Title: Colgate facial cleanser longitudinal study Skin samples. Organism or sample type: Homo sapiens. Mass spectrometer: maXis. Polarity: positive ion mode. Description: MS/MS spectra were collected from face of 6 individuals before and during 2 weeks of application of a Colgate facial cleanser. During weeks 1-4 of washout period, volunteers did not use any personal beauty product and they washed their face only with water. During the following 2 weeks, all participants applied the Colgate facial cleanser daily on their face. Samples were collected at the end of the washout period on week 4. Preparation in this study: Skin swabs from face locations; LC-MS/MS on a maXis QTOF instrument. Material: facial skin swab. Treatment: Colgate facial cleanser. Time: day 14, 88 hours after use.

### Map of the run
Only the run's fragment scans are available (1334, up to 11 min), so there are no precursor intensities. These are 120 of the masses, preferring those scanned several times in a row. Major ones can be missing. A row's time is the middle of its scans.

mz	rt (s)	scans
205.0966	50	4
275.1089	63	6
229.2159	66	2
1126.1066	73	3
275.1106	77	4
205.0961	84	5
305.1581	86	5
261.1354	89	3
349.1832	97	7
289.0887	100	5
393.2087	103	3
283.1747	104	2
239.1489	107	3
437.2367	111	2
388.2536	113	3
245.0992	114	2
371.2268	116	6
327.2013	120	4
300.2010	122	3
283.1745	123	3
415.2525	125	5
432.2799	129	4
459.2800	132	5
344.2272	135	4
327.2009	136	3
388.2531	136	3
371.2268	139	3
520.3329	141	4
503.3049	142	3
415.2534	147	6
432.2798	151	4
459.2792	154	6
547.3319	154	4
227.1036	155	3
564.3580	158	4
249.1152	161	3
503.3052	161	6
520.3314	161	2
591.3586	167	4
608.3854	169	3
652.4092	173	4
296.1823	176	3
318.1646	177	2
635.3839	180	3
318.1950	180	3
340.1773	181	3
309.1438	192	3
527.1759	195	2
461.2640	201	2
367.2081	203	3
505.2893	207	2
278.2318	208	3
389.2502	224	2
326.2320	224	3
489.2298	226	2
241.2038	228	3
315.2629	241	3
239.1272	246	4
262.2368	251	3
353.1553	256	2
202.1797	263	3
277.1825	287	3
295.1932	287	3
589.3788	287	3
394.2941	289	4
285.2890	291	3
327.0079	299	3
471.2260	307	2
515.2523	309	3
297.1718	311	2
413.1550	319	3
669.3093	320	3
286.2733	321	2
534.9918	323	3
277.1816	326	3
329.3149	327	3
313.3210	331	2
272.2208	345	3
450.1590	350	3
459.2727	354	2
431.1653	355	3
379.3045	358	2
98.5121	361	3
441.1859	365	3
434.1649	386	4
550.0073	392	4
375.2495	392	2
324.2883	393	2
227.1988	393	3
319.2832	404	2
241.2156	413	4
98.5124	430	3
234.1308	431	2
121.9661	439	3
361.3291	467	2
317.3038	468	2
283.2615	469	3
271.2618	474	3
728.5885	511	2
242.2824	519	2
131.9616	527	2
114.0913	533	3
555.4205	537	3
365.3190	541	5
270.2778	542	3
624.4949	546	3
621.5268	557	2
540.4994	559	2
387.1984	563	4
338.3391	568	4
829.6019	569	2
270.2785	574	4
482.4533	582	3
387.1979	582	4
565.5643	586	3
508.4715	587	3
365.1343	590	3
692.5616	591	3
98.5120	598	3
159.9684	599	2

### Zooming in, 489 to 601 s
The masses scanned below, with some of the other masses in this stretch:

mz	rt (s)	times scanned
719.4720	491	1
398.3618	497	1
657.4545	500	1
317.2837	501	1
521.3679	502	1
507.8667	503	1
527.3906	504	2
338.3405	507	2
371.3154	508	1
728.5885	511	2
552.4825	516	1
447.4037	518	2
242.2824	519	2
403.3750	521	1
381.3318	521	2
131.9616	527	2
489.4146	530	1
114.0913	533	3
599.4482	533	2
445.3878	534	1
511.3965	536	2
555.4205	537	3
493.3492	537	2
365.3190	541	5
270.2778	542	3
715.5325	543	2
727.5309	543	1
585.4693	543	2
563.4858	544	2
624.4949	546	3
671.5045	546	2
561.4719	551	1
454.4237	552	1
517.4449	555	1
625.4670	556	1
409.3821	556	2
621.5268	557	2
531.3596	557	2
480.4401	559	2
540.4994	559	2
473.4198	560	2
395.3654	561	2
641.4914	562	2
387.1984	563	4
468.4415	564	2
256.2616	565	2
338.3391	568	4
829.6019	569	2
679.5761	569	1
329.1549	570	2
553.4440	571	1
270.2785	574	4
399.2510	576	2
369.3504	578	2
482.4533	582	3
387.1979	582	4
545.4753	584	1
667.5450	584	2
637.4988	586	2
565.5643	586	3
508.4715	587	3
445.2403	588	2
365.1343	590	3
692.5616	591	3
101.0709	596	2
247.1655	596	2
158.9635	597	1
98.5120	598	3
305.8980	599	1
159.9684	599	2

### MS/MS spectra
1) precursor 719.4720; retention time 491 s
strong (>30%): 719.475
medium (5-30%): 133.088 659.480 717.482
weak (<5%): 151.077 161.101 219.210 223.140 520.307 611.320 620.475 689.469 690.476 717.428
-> Tentative composition C36H72KO11+. This ion alone may not settle the call.

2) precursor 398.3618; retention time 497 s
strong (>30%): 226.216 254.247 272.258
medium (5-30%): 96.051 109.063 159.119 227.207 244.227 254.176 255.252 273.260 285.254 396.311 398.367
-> Tentative composition C24H48NO3+.
Peak assignments: 226.216 C14H28NO+ (loss of C10H20O2) | 244.227 C14H30NO2+ (loss of C10H18O) | 254.247 C16H32NO+ (loss of C8H16O2) | 272.258 C16H34NO2+ (loss of C8H14O)

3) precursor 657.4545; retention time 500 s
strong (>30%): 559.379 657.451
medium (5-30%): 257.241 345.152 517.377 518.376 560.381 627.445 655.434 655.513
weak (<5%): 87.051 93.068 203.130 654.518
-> Tentative composition C36H65O10+.
Peak assignments: 345.152 C16H25O8+ | 517.377 C28H53O8+ (loss of C8H12O2) | 559.379 C30H55O9+ (loss of C6H10O) | 627.445 C35H63O9+ (loss of CH2O) | 657.451 precursor

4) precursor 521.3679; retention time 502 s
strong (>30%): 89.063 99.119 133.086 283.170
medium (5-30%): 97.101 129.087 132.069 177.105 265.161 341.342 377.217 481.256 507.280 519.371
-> Fragments with one fitting formula: 97.101 C7H13+. No confident formula. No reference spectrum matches.

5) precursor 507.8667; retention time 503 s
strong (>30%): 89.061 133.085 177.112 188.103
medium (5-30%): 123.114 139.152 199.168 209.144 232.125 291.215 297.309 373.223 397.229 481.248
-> Fragments with one fitting formula: 89.061 C4H9O2+. Commonly read as 89.061 (polyethylene glycol unit), though other structures fit. No confident formula. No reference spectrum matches.

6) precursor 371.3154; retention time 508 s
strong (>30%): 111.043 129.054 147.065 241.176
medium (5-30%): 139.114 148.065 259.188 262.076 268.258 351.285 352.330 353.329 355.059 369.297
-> Ion formula C22H43O4+; adduct and structure open.
Peak assignments: 111.043 C6H7O2+ | 129.054 C6H9O3+ | 147.065 C6H11O4+ | 259.188 C14H27O4+ (loss of C8H16)

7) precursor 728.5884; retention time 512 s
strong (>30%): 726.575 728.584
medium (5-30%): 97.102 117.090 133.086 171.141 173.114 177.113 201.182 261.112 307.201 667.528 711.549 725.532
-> Tentative composition C38H82NO11+.

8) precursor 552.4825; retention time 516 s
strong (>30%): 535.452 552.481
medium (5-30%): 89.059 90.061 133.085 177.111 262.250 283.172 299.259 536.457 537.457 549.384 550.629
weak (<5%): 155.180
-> Likely formula C30H62O7 ([M+NH4]+, ion C30H66NO7+). Class: Organooxygen compounds.
Chance of each structure for C30H62O7 [M+NH4]+: CCCCCCCCCCCCCCCCCCOCCOCCOCCOCCOCCOCCO, p=0.49 | not listed, p=0.51
Peak assignments: 155.180 C11H23+ | 299.259 C18H35O3+ | 535.452 C30H63O7+ (loss of NH3) | 552.481 precursor

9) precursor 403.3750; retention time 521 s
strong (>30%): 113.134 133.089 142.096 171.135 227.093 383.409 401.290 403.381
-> Tentative composition C24H51O4+. This scan alone may not settle the call. Some main peaks are unassigned, so the spectrum may be mixed.

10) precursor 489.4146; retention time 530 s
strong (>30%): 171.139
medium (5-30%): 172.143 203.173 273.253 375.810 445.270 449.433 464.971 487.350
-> Tentative composition C28H57O6+.
Peak assignments: 171.139 C10H19O2+

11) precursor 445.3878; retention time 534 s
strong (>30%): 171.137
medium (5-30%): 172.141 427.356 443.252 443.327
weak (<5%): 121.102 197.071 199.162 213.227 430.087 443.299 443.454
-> Ion formula C26H53O5+; adduct and structure open. Class: Fatty Acyls.
Peak assignments: 171.137 C10H19O2+

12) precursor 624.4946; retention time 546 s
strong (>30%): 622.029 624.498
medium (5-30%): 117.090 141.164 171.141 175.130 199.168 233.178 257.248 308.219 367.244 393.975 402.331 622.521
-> Fragments with one fitting formula: 141.164 C10H21+. No confident formula. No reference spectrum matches.

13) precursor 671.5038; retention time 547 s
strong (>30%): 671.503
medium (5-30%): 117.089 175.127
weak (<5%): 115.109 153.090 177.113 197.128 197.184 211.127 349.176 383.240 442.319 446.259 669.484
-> No confident formula. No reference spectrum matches.

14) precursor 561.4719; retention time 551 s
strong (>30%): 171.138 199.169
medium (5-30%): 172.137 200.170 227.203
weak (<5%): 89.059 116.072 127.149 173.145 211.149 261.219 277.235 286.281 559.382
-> Tentative composition C32H65O7+.
Peak assignments: 171.138 C10H19O2+ | 199.169 C12H23O2+

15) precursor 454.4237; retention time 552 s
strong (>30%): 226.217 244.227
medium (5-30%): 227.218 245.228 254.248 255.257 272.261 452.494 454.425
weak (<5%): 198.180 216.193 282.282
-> Likely formula C28H55NO3 ([M+H]+, ion C28H56NO3+). Class: Fatty Acyls.
Chance of each structure for C28H55NO3 [M+H]+: CCCCCCCCCCCCCC(=O)OCCNC(=O)CCCCCCCCCCC (in silico), p=0.16 | N-dodecanoyl-N-(2-hydroxyethyl)tetradecanamide, CCCCCCCCCCCCCC(=O)N(CCO)C(=O)CCCCCCCCCCC, p=0.04 | not listed, p=0.80
Peak assignments: 226.217 C14H28NO+ | 244.227 C14H30NO2+ | 245.228 C18H29+ | 254.248 C16H32NO+ | 454.425 precursor

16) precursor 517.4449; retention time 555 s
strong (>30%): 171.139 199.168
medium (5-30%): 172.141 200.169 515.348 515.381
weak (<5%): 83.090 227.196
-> Ranked ion formulas (unconfirmed): C30H61O6+, score 0.57. If right, neutral C30H60O6, [M+H]+. If C30H61O6+: peaks explained: 199.168 C12H23O2+, 171.139 C10H19O2+. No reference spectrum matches.

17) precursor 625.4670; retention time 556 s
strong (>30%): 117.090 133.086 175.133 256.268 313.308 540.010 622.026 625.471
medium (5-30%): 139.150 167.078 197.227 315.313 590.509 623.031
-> No confident formula. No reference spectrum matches.

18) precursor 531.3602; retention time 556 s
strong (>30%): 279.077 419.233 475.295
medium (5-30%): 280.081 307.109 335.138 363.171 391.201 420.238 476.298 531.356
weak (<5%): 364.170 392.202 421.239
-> Likely formula C32H51O4P ([M+H]+, ion C32H52O4P+).
Chance of each structure for C32H51O4P [M+H]+: CCOP(=O)(Oc1c(C(C)(C)C)cc(C)cc1C(C)(C)C)Oc1c(C(C)(C)C)cc(C)cc1C(C)(C)C (in silico), p=0.09 | bis(2,4-ditert-butyl-6-methylphenyl) ethyl phosphate, CCOP(=O)(Oc1c(C)cc(C(C)(C)C)cc1C(C)(C)C)Oc1c(C)cc(C(C)(C)C)cc1C(C)(C)C, p=0.08 | not listed, p=0.83
Peak assignments: 279.077 C14H16O4P+ | 307.109 C16H20O4P+ | 335.138 C18H24O4P+ (loss of C14H28) | 363.171 C20H28O4P+ (loss of C12H24) | 391.201 C22H32O4P+ (loss of C10H20) | 419.233 C24H36O4P+ (loss of C8H16) | 475.295 C28H44O4P+ (loss of C4H8) | 531.356 precursor

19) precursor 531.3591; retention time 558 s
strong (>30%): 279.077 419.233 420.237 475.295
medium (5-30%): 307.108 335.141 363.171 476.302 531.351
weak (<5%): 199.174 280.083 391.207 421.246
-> Likely formula C32H51O4P ([M+H]+, ion C32H52O4P+).
Chance of each structure for C32H51O4P [M+H]+: CCOP(=O)(Oc1c(C(C)(C)C)cc(C)cc1C(C)(C)C)Oc1c(C(C)(C)C)cc(C)cc1C(C)(C)C (in silico), p=0.09 | bis(2,4-ditert-butyl-6-methylphenyl) ethyl phosphate, CCOP(=O)(Oc1c(C)cc(C(C)(C)C)cc1C(C)(C)C)Oc1c(C)cc(C(C)(C)C)cc1C(C)(C)C, p=0.08 | not listed, p=0.83
Peak assignments: 279.077 C14H16O4P+ | 307.108 C16H20O4P+ | 335.141 C18H24O4P+ (loss of C14H28) | 363.171 C20H28O4P+ (loss of C12H24) | 419.233 C24H36O4P+ (loss of C8H16) | 475.295 C28H44O4P+ (loss of C4H8)

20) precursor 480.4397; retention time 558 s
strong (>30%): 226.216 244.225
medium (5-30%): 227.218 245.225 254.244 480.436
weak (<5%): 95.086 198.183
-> Ion formula C30H58NO3+; adduct and structure open.
Peak assignments: 198.183 C12H24NO+ | 226.216 C14H28NO+ | 244.225 C14H30NO2+ | 245.225 C18H29+ | 480.436 precursor

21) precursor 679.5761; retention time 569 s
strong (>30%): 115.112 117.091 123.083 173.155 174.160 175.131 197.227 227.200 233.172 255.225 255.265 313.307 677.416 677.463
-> Fragments with one fitting formula: 174.160 C8H20N3O+, 173.155 C10H21O2+, 115.112 C7H15O+. No confident formula. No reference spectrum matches.

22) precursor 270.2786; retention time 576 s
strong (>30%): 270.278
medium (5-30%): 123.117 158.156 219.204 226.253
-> Ion formula C17H36NO+; adduct and structure open. Possibly formed in the source.
Peak assignments: 123.117 C9H15+ | 226.253 C15H32N+ (loss of C2H4O) | 270.278 precursor

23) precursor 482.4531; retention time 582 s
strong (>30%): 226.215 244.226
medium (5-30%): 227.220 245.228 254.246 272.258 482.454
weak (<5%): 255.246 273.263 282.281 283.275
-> Likely formula C30H59NO3 ([M+H]+, ion C30H60NO3+). Class: Fatty Acyls.
Chance of each structure for C30H59NO3 [M+H]+: CCCCCCCCCCCCCCCC(=O)OCCNC(=O)CCCCCCCCCCC (in silico), p=0.16 | not listed, p=0.84
Peak assignments: 226.215 C14H28NO+ | 244.226 C14H30NO2+ | 254.246 C16H32NO+ | 272.258 C16H34NO2+ | 282.281 C18H36NO+ | 482.454 precursor

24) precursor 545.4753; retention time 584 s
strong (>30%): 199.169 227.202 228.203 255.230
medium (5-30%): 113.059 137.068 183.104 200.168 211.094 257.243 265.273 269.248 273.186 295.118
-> Tentative composition C32H65O6+.
Peak assignments: 113.059 C6H9O2+ | 199.169 C12H23O2+ | 227.202 C14H27O2+ | 255.230 C16H31O2+ | 269.248 C17H33O2+

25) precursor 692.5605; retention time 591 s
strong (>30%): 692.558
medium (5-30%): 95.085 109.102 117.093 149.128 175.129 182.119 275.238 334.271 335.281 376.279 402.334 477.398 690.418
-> Fragments with one fitting formula: 109.102 C8H13+, 95.085 C7H11+. No confident formula. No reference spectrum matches.

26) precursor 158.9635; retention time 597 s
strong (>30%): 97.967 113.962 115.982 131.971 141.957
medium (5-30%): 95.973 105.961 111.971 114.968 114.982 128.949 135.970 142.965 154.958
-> Likely salt cluster ion.

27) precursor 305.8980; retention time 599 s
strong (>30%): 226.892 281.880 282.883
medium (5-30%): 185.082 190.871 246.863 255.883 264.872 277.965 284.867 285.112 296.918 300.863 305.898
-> Likely inorganic or metal-containing ion. This scan alone may not settle the call.

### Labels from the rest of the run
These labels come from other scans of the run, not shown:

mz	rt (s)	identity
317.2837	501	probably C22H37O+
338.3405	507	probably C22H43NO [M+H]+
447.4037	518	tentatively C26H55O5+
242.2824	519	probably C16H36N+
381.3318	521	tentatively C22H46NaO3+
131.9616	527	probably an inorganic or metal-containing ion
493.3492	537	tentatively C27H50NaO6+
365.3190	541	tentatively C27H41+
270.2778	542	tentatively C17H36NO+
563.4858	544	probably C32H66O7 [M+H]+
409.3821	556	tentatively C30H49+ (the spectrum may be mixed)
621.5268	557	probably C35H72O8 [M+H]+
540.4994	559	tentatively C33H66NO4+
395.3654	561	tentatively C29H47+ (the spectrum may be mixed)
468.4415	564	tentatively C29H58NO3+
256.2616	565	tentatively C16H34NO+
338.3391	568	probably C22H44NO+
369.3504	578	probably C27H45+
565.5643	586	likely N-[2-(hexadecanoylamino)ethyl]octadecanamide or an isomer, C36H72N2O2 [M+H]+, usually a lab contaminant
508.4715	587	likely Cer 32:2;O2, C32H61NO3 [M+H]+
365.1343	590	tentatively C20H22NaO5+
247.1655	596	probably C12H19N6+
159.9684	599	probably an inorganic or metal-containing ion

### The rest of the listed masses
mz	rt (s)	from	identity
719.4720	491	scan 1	tentatively C36H72KO11+
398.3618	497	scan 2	tentatively C24H48NO3+
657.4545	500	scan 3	tentatively C36H65O10+
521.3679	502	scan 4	no label
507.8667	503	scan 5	no label
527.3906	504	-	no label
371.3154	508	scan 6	C22H43O4+
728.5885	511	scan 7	tentatively C38H82NO11+
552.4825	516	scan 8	probably C30H62O7 [M+NH4]+
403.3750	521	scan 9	tentatively C24H51O4+ (the spectrum may be mixed)
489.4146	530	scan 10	tentatively C28H57O6+
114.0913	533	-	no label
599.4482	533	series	probably an ethoxylated polymer, one of a series with steps of C2H4O
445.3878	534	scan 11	C26H53O5+
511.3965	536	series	probably an ethoxylated polymer, one of a series with steps of C2H4O
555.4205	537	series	probably an ethoxylated polymer, one of a series with steps of C2H4O
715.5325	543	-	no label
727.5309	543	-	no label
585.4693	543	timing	probably [M+Na]+ of the molecule that gives 563.4858 (C32H66O7)
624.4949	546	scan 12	no label
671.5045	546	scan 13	no label
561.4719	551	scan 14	tentatively C32H65O7+
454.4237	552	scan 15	probably C28H55NO3 [M+H]+
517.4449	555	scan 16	no label
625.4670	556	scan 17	no label
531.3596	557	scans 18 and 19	probably C32H51O4P [M+H]+
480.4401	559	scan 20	C30H58NO3+
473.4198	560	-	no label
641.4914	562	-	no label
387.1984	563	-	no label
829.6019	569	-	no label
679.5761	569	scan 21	no label
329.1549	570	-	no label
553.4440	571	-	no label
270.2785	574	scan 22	C17H36NO+
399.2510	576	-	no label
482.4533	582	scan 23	probably C30H59NO3 [M+H]+
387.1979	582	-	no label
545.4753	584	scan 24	tentatively C32H65O6+
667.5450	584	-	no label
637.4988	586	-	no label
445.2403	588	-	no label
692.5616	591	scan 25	no label
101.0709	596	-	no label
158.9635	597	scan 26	probably a salt cluster ion
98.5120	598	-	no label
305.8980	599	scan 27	probably an inorganic or metal-containing ion

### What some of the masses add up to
- At 544 s, 2 masses probably come from one molecule, C32H66O7: 563.4858 [M+H]+ and 585.4693 [M+Na]+.